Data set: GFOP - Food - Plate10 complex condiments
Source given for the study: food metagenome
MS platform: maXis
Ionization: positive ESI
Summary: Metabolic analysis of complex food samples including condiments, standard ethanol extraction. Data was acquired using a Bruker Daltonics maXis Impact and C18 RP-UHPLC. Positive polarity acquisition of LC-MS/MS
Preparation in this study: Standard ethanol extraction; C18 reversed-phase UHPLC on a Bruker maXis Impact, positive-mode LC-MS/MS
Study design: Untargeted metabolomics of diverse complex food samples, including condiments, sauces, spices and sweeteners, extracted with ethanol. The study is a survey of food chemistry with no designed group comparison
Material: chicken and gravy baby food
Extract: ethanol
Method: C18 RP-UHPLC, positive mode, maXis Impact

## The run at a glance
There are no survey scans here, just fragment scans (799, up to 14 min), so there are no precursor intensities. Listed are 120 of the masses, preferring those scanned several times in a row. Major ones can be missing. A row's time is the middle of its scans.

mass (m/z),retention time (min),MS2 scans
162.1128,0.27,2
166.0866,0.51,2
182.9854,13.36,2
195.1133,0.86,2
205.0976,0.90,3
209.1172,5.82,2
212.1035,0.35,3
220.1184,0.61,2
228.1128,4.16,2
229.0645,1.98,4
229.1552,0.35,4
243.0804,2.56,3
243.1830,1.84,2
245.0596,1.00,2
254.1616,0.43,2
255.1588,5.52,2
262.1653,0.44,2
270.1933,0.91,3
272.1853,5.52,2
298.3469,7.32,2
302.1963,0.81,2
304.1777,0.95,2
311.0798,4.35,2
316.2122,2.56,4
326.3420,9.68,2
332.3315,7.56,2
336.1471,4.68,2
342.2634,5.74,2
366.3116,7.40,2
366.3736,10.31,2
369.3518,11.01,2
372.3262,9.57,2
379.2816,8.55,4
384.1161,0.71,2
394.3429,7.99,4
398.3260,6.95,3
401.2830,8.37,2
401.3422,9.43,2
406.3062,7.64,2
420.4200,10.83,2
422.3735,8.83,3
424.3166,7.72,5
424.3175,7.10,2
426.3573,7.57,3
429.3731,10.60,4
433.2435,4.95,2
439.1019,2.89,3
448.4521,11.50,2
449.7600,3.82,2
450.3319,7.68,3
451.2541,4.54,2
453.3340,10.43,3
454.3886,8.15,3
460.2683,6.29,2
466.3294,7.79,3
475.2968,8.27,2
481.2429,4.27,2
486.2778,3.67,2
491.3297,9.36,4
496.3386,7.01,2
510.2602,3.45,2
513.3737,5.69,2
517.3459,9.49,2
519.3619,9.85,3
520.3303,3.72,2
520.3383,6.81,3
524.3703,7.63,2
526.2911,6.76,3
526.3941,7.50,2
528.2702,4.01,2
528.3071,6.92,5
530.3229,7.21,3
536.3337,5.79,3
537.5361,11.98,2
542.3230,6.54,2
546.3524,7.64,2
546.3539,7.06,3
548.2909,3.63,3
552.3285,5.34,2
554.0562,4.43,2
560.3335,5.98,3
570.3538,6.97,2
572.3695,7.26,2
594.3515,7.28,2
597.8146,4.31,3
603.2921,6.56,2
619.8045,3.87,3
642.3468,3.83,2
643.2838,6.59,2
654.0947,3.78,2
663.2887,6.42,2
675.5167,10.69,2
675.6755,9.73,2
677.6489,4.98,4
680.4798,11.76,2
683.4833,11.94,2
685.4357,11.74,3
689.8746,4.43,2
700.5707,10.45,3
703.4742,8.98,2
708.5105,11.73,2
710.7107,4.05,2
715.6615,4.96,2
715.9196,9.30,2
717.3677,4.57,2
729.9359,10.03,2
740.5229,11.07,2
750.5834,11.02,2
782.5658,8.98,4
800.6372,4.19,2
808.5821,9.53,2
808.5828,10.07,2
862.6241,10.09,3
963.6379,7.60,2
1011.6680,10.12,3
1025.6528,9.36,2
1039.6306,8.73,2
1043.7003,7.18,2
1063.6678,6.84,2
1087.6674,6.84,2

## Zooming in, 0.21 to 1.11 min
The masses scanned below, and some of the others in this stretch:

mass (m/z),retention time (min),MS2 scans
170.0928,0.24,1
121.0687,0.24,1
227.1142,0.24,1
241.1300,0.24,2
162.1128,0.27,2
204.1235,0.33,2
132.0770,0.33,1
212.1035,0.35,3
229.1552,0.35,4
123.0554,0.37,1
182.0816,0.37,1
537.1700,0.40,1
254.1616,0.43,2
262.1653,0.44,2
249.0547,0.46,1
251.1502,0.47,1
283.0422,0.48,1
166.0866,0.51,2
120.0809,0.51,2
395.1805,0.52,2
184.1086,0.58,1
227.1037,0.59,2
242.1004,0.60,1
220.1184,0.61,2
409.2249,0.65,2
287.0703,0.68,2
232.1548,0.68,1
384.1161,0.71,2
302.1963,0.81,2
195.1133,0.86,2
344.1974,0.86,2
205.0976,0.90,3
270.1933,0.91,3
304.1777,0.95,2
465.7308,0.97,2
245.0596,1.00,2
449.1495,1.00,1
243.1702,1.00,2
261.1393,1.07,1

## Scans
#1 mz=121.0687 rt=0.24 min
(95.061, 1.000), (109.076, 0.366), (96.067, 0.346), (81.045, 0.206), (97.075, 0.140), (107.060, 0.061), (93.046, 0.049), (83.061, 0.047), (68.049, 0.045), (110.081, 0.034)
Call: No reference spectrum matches. No formula scored well.

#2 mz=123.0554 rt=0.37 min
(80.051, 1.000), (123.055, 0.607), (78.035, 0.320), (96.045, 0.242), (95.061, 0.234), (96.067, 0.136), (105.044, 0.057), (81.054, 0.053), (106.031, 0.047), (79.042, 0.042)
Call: Ion formula probably C6H7N2O+. The call may need more than this one scan.
Structure candidates for C6H6N2O [M+H]+, most likely first: 9% 4H-pyridine-4-carboxamide, NC(=O)C1C=C=NC=C1; 7% Nicotinamide, NC(=O)c1cccnc1; 84% something else
Annotated peaks: m/z 78.035 C5H4N+ (loss of CH3NO); m/z 80.051 C5H6N+ (loss of HNCO); m/z 95.061 C5H7N2+ (loss of CO); m/z 96.045 C5H6NO+ (loss of HCN); m/z 105.044 C6H5N2+ (loss of H2O); m/z 123.055 C6H7N2O+ precursor

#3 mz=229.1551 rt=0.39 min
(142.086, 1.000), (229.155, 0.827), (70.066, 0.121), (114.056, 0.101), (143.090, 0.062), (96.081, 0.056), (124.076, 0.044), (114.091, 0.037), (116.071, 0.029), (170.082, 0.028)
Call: [M]+ of C11H21N2O3; best candidate, uncertain: Tmap, CC(C(=O)N1CCCC1C(=O)[O-])[N+](C)(C)C.
Structure candidates, most likely first: 69% Tmap, CC(C(=O)N1CCCC1C(=O)[O-])[N+](C)(C)C as [M]+; 3% C[N+](C)(C)CCC(=O)N1CCCC1C(=O)O as [M]+ (in silico); 28% something else
Annotated peaks: m/z 70.066 C4H8N+; m/z 96.081 C6H10N+; m/z 114.056 C5H8NO2+; m/z 124.076 C7H10NO+; m/z 142.086 C7H12NO2+ (loss of C4H9NO); m/z 229.155 C11H21N2O3+ precursor

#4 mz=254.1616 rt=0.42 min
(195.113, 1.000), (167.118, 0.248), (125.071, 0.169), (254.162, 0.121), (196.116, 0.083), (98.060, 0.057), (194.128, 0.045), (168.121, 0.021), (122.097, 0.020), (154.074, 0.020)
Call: Tentatively Verpacamide A, NC(N)=NCCCC1NC(=O)C2CCCN2C1=O or a related isomer (C11H19N5O2, [M+H]+). Class: Carboxylic acids and derivatives.
Annotated peaks: m/z 98.060 C5H8NO+; m/z 125.071 C6H9N2O+; m/z 167.118 C9H15N2O+ (loss of C2H5N3O); m/z 194.128 C10H16N3O+ (loss of CH4N2O); m/z 195.113 C10H15N2O2+ (loss of CH5N3); m/z 254.162 C11H20N5O2+ precursor

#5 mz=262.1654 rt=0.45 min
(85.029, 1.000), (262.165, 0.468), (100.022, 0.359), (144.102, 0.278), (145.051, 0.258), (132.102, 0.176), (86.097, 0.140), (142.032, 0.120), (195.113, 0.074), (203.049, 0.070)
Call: Lipid: CAR 5:0;O (C12H23NO5, [M+H]+). Only the carbons, unsaturation and extra oxygens of the chain are known.
Annotated peaks: m/z 85.029 C4H5O2+; m/z 86.097 C5H12N+; m/z 132.102 C6H14NO2+; m/z 144.102 C7H14NO2+; m/z 145.051 C6H9O4+; m/z 262.165 C12H24NO5+ precursor

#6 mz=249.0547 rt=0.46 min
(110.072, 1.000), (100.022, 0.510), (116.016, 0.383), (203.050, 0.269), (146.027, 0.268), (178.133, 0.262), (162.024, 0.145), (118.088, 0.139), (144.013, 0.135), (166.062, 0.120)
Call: C8H13N2O5S+; most likely C8H12N2O5S as [M+H]+. No structure assigned. Class: Carboxylic acids and derivatives.
Structure candidates for C8H12N2O5S [M+H]+, most likely first: 8% O=C(O)CNC(=O)C1CSCC(C(=O)O)N1 (in silico); 4% CC1(C(=O)O)NC(C(=O)NCC(=O)O)CS1 (in silico); 88% something else
Annotated peaks: m/z 100.022 C4H6NS+; m/z 116.016 C4H6NOS+; m/z 146.027 C5H8NO2S+; m/z 203.050 C7H11N2O3S+ (loss of CH2O2)

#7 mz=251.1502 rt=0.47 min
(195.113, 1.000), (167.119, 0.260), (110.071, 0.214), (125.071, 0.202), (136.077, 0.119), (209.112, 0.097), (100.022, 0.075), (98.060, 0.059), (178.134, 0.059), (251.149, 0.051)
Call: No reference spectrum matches. Tentative formulas, best first: C12H19N4O2+ 0.17. By mass alone: 136.077 C8H10NO+.

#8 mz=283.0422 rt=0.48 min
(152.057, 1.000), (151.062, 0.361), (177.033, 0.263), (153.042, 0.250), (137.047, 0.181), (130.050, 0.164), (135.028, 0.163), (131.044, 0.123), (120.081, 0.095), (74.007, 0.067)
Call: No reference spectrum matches. No formula scored well. By mass alone: 130.050 C5H8NO3+.

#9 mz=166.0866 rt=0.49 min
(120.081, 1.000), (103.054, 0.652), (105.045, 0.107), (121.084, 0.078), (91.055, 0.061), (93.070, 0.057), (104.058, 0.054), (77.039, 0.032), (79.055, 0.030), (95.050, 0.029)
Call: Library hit: Phenylalanine; C9H11NO2; [M+H]+; c1cccc(CC(N)C(=O)O)c1.
Annotated peaks: m/z 79.055 C6H7+ (*c1ccccc1); m/z 91.055 C7H7+ benzyl/tropylium; m/z 93.070 C7H9+ (*Cc1ccccc1); m/z 95.050 C6H7O+ (loss of C3H5NO); m/z 103.054 C8H7+ (loss of CH5NO2); m/z 120.081 C8H10N+ phenylalanine immonium

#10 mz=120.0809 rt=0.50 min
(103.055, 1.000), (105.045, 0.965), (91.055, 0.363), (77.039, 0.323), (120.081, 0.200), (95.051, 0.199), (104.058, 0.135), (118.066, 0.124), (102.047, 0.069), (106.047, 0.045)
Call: Ion formula C8H10N+; adduct and structure open.
Annotated peaks: m/z 77.039 C6H5+ (loss of C2H5N); m/z 91.055 C7H7+ (loss of CH3N); m/z 103.055 C8H7+ (loss of NH3); m/z 120.081 C8H10N+ precursor

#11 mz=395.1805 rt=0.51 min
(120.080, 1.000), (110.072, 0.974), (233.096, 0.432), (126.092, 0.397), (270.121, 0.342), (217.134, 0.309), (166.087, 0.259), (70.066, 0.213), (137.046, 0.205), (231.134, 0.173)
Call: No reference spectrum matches. Tentative formulas, best first: C19H27N2O7+ 0.22. By mass alone: 70.066 C4H8N+. Often a marker: 70.066 (proline immonium); isomers are possible.

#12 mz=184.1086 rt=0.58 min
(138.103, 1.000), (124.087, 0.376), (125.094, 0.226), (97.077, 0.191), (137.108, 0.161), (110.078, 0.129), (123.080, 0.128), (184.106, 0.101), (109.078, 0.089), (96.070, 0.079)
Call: C8H14N3O2+; most likely C8H13N3O2 as [M+H]+. No structure assigned.
Annotated peaks: m/z 97.077 C5H9N2+ (loss of C3H5NO2); m/z 124.087 C6H10N3+ (loss of C2H4O2); m/z 138.103 C7H12N3+ (loss of CH2O2); m/z 184.106 C8H14N3O2+ precursor

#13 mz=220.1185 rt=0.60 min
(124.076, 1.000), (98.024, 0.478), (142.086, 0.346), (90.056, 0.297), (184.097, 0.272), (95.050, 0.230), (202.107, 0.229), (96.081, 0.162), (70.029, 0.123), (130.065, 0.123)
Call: Formula C9H17NO5, ion [M+H]+. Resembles pantothenic acid (CC(C)(CO)C(O)C(=O)NCCC(=O)O) but not peak for peak; possibly an isomer.
Annotated peaks: m/z 70.029 C3H4NO+; m/z 90.056 C3H8NO2+; m/z 95.050 C6H7O+; m/z 96.081 C6H10N+; m/z 98.024 C4H4NO2+; m/z 124.076 C7H10NO+; m/z 142.086 C7H12NO2+ (loss of C2H6O3); m/z 184.097 C9H14NO3+ (loss of 2 H2O); m/z 202.107 C9H16NO4+ (loss of H2O)

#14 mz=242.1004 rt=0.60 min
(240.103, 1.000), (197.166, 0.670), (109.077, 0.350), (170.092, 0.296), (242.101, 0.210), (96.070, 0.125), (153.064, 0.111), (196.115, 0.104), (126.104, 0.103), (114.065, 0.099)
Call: Comes out with scan 13, and the two masses fit one molecule, C9H17NO5, as [M+H]+ there and [M+Na]+ here. So this ion is probably C9H17NNaO5+.

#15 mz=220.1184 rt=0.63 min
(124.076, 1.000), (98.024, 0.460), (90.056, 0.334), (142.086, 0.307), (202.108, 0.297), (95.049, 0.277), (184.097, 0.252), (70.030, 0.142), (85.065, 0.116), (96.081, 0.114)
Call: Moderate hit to pantothenic acid, CC(C)(CO)C(O)C(=O)NCCC(=O)O; C9H17NO5 as [M+H]+. The formula is firmer than the structure.
Annotated peaks: m/z 70.030 C3H4NO+; m/z 85.065 C5H9O+; m/z 90.056 C3H8NO2+; m/z 95.049 C6H7O+; m/z 96.081 C6H10N+; m/z 98.024 C4H4NO2+; m/z 124.076 C7H10NO+; m/z 142.086 C7H12NO2+ (loss of C2H6O3); m/z 184.097 C9H14NO3+ (loss of 2 H2O); m/z 202.108 C9H16NO4+ (loss of H2O)

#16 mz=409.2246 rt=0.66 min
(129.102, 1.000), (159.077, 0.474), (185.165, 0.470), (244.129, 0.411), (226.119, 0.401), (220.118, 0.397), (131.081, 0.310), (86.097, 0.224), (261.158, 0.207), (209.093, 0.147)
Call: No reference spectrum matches. No formula scored well. By mass alone: 86.097 C5H12N+. Often a marker: 86.097 (leucine or isoleucine immonium); isomers are possible.

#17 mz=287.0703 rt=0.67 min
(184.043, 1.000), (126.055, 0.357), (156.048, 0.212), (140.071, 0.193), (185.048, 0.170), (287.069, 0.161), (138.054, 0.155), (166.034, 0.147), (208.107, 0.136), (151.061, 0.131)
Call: C11H15N2O5S+; most likely C11H14N2O5S as [M+H]+. No structure assigned.
Annotated peaks: m/z 126.055 C6H8NO2+; m/z 138.054 C7H8NO2+; m/z 140.071 C7H10NO2+; m/z 151.061 C5H11O5+; m/z 156.048 C7H10NOS+; m/z 184.043 C8H10NO2S+; m/z 287.069 C11H15N2O5S+ precursor

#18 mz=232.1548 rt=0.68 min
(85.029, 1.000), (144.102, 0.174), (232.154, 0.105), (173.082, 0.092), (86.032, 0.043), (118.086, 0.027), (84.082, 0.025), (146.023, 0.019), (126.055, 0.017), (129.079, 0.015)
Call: CAR 4:0, C11H21NO4, [M+H]+; acylcarnitine by its class-specific fragments.
Annotated peaks: m/z 85.029 C4H5O2+; m/z 144.102 C7H14NO2+ (loss of C4H8O2); m/z 173.082 C8H13O4+ (loss of C3H9N); m/z 232.154 C11H22NO4+ precursor

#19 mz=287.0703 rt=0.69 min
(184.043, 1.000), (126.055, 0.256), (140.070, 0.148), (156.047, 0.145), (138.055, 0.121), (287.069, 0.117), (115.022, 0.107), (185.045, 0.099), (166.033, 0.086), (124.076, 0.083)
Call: C11H15N2O5S+; most likely C11H14N2O5S as [M+H]+. No structure assigned.
Annotated peaks: m/z 115.022 C5H7OS+; m/z 124.076 C7H10NO+; m/z 126.055 C6H8NO2+; m/z 138.055 C7H8NO2+; m/z 140.070 C7H10NO2+; m/z 156.047 C7H10NOS+; m/z 166.033 C8H8NOS+; m/z 184.043 C8H10NO2S+; m/z 287.069 C11H15N2O5S+ precursor

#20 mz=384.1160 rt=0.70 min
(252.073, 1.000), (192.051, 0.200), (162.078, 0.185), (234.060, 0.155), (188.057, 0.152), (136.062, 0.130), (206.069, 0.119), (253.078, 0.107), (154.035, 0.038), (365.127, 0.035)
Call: Level 2: S-N6-succinyladenosine | C14H17N5O8 | [M+H]+ | O=C(O)CC(Nc1ncnc2c1ncn2C1OC(CO)C(O)C1O)C(=O)O.
Annotated peaks: m/z 136.062 C5H6N5+ protonated adenine; m/z 162.078 C7H8N5+; m/z 234.060 C8H12NO7+; m/z 252.073 C9H10N5O4+ (*n1cnc2c(NC(CC(=O)O)C(=O)O)ncnc21)

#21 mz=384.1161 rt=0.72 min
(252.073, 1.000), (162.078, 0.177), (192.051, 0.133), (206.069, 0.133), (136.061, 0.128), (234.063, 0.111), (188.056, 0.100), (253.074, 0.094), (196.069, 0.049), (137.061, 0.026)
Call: Neutral formula C14H17N5O8 ([M+H]+); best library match S-N6-succinyladenosine, SMILES OC1C(CO)OC(n2cnc3c(NC(CC(=O)O)C(=O)O)ncnc32)C1O.
Annotated peaks: m/z 162.078 C7H8N5+; m/z 252.073 C9H10N5O4+ (*n1cnc2c(NC(CC(=O)O)C(=O)O)ncnc21)

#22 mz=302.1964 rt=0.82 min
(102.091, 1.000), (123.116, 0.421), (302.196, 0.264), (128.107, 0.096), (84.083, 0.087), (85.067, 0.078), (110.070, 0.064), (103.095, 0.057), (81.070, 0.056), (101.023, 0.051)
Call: [M+H]+ of C15H27NO5; best candidate, uncertain: CC1(C)CC(OC(=O)CCC(=O)O)CC(C)(C)N1CCO.
Structure candidates for C15H27NO5 [M+H]+, most likely first: 64% CC1(C)CC(OC(=O)CCC(=O)O)CC(C)(C)N1CCO; 5% CC1(C)CC(O)CC(C)(C)N1CCOC(=O)CCC(=O)O; 4% CCON1C(C)(C)CC(OC(=O)CCC(=O)O)CC1(C)C; 3% CC(O)N1C(C)(C)CC(OC(=O)CCC(=O)O)CC1(C)C; 24% something else
Annotated peaks: m/z 81.070 C6H9+; m/z 101.023 C4H5O3+; m/z 102.091 C5H12NO+; m/z 123.116 C9H15+; m/z 128.107 C7H14NO+; m/z 302.196 C15H28NO5+ precursor

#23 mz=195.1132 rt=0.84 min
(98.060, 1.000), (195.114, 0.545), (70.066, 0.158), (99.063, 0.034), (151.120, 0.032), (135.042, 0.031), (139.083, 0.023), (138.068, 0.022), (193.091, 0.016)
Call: Ion formula C10H15N2O2+; adduct and structure open.
Annotated peaks: m/z 70.066 C4H8N+; m/z 98.060 C5H8NO+ (loss of C5H7NO); m/z 195.114 C10H15N2O2+ precursor

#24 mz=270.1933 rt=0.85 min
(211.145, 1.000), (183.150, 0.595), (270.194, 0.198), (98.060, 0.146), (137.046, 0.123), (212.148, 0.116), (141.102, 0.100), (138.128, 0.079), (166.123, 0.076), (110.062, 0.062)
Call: C12H24N5O2+; most likely C12H23N5O2 as [M+H]+. No structure assigned.
Structure candidates for C12H23N5O2 [M+H]+, most likely first: 44% cyclo(L-Leu-Arg), CC(C)CC1NC(=O)C(CCCNC(=N)N)NC1=O; 7% CCC(C)C1NC(=O)C(CCCNC(=N)N)NC1=O (in silico); 49% something else
Annotated peaks: m/z 98.060 C5H8NO+; m/z 137.046 C5H5N4O+; m/z 138.128 C9H16N+; m/z 141.102 C7H13N2O+; m/z 166.123 C10H16NO+; m/z 183.150 C10H19N2O+ (loss of C2H5N3O); m/z 211.145 C11H19N2O2+ (loss of CH5N3); m/z 270.194 C12H24N5O2+ precursor

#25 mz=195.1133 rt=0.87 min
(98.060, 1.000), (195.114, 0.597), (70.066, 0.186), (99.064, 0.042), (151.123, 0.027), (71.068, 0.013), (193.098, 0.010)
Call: Ion formula C10H15N2O2+; adduct and structure open.
Annotated peaks: m/z 70.066 C4H8N+; m/z 98.060 C5H8NO+ (loss of C5H7NO); m/z 195.114 C10H15N2O2+ precursor

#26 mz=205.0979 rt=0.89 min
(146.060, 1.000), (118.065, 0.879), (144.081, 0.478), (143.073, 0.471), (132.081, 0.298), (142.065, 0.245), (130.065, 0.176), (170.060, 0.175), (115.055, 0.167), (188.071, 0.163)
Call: Tryptophan, C11H12N2O2, [M+H]+, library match (level 2). SMILES NC(Cc1c[nH]c2ccccc12)C(=O)O.
Annotated peaks: m/z 115.055 C9H7+ (loss of C2H6N2O2); m/z 118.065 C8H8N+ (*c1c[nH]c2ccccc12); m/z 130.065 C9H8N+ indolylmethyl (quinolinium); m/z 132.081 C9H10N+ (*Cc1c[nH]c2ccccc12); m/z 142.065 C10H8N+ (loss of CH5NO2); m/z 144.081 C10H10N+ (loss of CH3NO2); m/z 146.060 C9H8NO+ (loss of C2H5NO); m/z 170.060 C11H8NO+ (loss of H2O + NH3); m/z 188.071 C11H10NO2+ (loss of NH3)

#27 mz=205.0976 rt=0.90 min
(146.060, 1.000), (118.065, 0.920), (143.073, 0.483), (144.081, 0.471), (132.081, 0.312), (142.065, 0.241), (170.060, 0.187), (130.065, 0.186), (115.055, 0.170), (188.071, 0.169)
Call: C11H12N2O2, seen as [M+H]+. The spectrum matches Tryptophan, OC(=O)C(N)Cc1c[nH]c2ccccc12 (MSI level 2). A positional isomer or stereoisomer could give the same spectrum.
Annotated peaks: m/z 115.055 C9H7+ (loss of C2H6N2O2); m/z 118.065 C8H8N+ (*c1c[nH]c2ccccc12); m/z 130.065 C9H8N+ indolylmethyl (quinolinium); m/z 132.081 C9H10N+ (*Cc1c[nH]c2ccccc12); m/z 142.065 C10H8N+ (loss of CH5NO2); m/z 144.081 C10H10N+ (loss of CH3NO2); m/z 146.060 C9H8NO+ (loss of C2H5NO); m/z 170.060 C11H8NO+ (loss of H2O + NH3); m/z 188.071 C11H10NO2+ (loss of NH3)

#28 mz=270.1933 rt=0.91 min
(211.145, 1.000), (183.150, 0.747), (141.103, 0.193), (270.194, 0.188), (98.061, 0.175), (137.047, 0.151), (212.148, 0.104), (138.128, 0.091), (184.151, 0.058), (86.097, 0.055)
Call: C12H24N5O2+; most likely C12H23N5O2 as [M+H]+. No structure assigned. Class: Carboxylic acids and derivatives.
Structure candidates for C12H23N5O2 [M+H]+, most likely first: 44% cyclo(L-Leu-Arg), CC(C)CC1NC(=O)C(CCCNC(=N)N)NC1=O; 7% CCC(C)C1NC(=O)C(CCCNC(=N)N)NC1=O (in silico); 49% something else
Annotated peaks: m/z 86.097 C5H12N+; m/z 98.061 C5H8NO+; m/z 137.047 C5H5N4O+; m/z 138.128 C9H16N+; m/z 141.103 C7H13N2O+; m/z 183.150 C10H19N2O+ (loss of C2H5N3O); m/z 211.145 C11H19N2O2+ (loss of CH5N3); m/z 270.194 C12H24N5O2+ precursor

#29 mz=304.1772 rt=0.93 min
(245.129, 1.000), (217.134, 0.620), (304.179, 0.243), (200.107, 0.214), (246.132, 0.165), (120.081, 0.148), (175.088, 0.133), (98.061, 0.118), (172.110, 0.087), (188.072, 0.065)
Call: [M+H]+ of C15H21N5O2; probably N=C(N)NCCCC1NC(=O)C(Cc2ccccc2)NC1=O or a near isomer. Class: Carboxylic acids and derivatives.
Annotated peaks: m/z 98.061 C5H8NO+; m/z 120.081 C8H10N+; m/z 175.088 C10H11N2O+; m/z 188.072 C11H10NO2+; m/z 200.107 C13H14NO+; m/z 217.134 C13H17N2O+ (loss of C2H5N3O); m/z 245.129 C14H17N2O2+ (loss of CH5N3); m/z 304.179 C15H22N5O2+ precursor

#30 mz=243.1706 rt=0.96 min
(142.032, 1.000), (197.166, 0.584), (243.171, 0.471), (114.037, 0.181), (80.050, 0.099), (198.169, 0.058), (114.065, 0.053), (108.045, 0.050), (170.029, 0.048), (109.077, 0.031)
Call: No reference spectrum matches. No formula scored well. Mass differences fit CH2O2 to 197.166. By mass alone: 80.050 C5H6N+.

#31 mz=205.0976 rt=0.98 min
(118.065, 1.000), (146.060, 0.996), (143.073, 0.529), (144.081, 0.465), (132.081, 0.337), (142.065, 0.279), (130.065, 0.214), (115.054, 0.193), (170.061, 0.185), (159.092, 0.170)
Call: Level 2: Tryptophan | C11H12N2O2 | [M+H]+ | c1cccc2[nH]cc(CC(N)C(=O)O)c12.
Annotated peaks: m/z 115.054 C9H7+ (loss of C2H6N2O2); m/z 118.065 C8H8N+ (*c1c[nH]c2ccccc12); m/z 130.065 C9H8N+ indolylmethyl (quinolinium); m/z 132.081 C9H10N+ (*Cc1c[nH]c2ccccc12); m/z 142.065 C10H8N+ (loss of CH5NO2); m/z 144.081 C10H10N+ (loss of CH3NO2); m/z 146.060 C9H8NO+ (loss of C2H5NO); m/z 159.092 C10H11N2+ tryptophan immonium; m/z 170.061 C11H8NO+ (loss of H2O + NH3)

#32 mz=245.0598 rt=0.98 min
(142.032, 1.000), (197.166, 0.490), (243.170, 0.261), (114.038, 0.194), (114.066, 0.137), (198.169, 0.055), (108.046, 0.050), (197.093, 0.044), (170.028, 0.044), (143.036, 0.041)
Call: C9H13N2O4S+; most likely C9H12N2O4S as [M+H]+. No structure assigned.
Structure candidates for C9H12N2O4S [M+H]+, most likely first: 14% O=C(O)CNC(=O)C1CSC2CCC(=O)N21 (in silico); 4% O=C(O)CNC(=O)C12CCC(=O)N1CCS2 (in silico); 3% CC(=O)NOC(=O)C1CCSC2CC(=O)N21; 79% something else
Annotated peaks: m/z 108.046 C6H6NO+; m/z 114.038 C5H8NS+; m/z 142.032 C6H8NOS+; m/z 170.028 C7H8NO2S+ (loss of C2H5NO2); m/z 197.093 C9H13N2O3+ (loss of OS)

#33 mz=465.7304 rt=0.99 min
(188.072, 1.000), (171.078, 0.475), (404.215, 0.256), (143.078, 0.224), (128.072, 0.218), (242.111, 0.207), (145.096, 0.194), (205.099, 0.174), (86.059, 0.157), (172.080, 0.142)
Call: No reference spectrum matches. No formula scored well. By mass alone: 145.096 C6H13N2O2+, 86.059 C4H8NO+.

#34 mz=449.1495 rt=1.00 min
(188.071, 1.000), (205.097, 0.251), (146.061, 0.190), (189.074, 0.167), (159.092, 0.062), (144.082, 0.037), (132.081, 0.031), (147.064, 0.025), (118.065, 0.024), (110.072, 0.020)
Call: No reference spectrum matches. Tentative formulas, best first: C20H25N4O6S+ 0.18.

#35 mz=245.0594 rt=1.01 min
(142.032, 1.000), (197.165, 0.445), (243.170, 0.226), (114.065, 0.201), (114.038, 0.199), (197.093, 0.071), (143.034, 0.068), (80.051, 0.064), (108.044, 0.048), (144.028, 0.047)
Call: C9H13N2O4S+; most likely C9H12N2O4S as [M+H]+. No structure assigned.
Structure candidates for C9H12N2O4S [M+H]+, most likely first: 14% O=C(O)CNC(=O)C1CSC2CCC(=O)N21 (in silico); 4% O=C(O)CNC(=O)C12CCC(=O)N1CCS2 (in silico); 3% CC(=O)NOC(=O)C1CCSC2CC(=O)N21; 79% something else
Annotated peaks: m/z 80.051 C5H6N+; m/z 108.044 C6H6NO+; m/z 114.038 C5H8NS+; m/z 142.032 C6H8NOS+; m/z 144.028 C5H6NO4+; m/z 197.093 C9H13N2O3+ (loss of OS)

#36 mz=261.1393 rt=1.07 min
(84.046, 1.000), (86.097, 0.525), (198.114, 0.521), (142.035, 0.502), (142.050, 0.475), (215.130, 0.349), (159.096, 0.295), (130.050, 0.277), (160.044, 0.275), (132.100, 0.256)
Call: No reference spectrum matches. No formula scored well. By mass alone: 86.097 C5H12N+, 84.046 C4H6NO+. Often a marker: 86.097 (leucine or isoleucine immonium), 84.046 (glutamate or glutamine fragment); isomers are possible.

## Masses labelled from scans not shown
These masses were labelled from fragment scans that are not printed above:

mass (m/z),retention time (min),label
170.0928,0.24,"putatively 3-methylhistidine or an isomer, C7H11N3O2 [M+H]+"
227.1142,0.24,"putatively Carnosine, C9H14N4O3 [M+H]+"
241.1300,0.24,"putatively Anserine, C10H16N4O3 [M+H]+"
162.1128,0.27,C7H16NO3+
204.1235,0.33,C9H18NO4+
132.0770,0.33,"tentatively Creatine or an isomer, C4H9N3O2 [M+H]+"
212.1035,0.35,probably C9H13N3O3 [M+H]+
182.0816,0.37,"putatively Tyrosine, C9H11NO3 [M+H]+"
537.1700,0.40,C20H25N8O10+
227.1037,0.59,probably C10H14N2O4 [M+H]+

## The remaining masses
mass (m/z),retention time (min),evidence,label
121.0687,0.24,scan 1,not assigned
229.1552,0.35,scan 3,"tentatively Tmap, C11H21N2O3 [M]+"
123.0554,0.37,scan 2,tentatively C6H7N2O+
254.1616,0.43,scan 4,"tentatively Verpacamide A or an isomer, C11H19N5O2 [M+H]+"
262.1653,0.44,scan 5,"CAR 5:0;O, C12H23NO5 [M+H]+"
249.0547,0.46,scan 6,probably C8H12N2O5S [M+H]+
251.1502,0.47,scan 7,not assigned
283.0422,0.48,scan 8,not assigned
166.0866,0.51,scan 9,"putatively Phenylalanine, C9H11NO2 [M+H]+"
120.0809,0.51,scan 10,C8H10N+
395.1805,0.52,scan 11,not assigned
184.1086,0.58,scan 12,probably C8H13N3O2 [M+H]+
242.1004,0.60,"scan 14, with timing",probably [M+Na]+ of the molecule that gives 220.1184 (tentatively pantothenic acid or an isomer)
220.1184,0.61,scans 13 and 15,"tentatively pantothenic acid or an isomer, C9H17NO5 [M+H]+"
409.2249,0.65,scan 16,not assigned
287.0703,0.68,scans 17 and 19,probably C11H14N2O5S [M+H]+
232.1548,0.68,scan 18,"CAR 4:0, C11H21NO4 [M+H]+"
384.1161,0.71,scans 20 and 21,"putatively S-N6-succinyladenosine, C14H17N5O8 [M+H]+"
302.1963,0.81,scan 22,"tentatively CC1(C)CC(OC(=O)CCC(=O)O)CC(C)(C)N1CCO, C15H27NO5 [M+H]+, usually a lab contaminant"
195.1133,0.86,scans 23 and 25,C10H15N2O2+
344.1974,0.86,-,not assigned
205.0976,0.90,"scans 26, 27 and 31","putatively Tryptophan, C11H12N2O2 [M+H]+"
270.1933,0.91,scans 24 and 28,probably C12H23N5O2 [M+H]+
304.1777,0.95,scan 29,"likely N=C(N)NCCCC1NC(=O)C(Cc2ccccc2)NC1=O or an isomer, C15H21N5O2 [M+H]+"
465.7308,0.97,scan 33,not assigned
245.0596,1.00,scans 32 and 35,probably C9H12N2O4S [M+H]+
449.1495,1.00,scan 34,not assigned
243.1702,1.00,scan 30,not assigned
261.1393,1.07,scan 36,not assigned

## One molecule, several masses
- At 0.61 min, 2 masses probably come from one molecule, tentatively pantothenic acid or an isomer (C9H17NO5): 220.1184 [M+H]+ and 242.1004 [M+Na]+.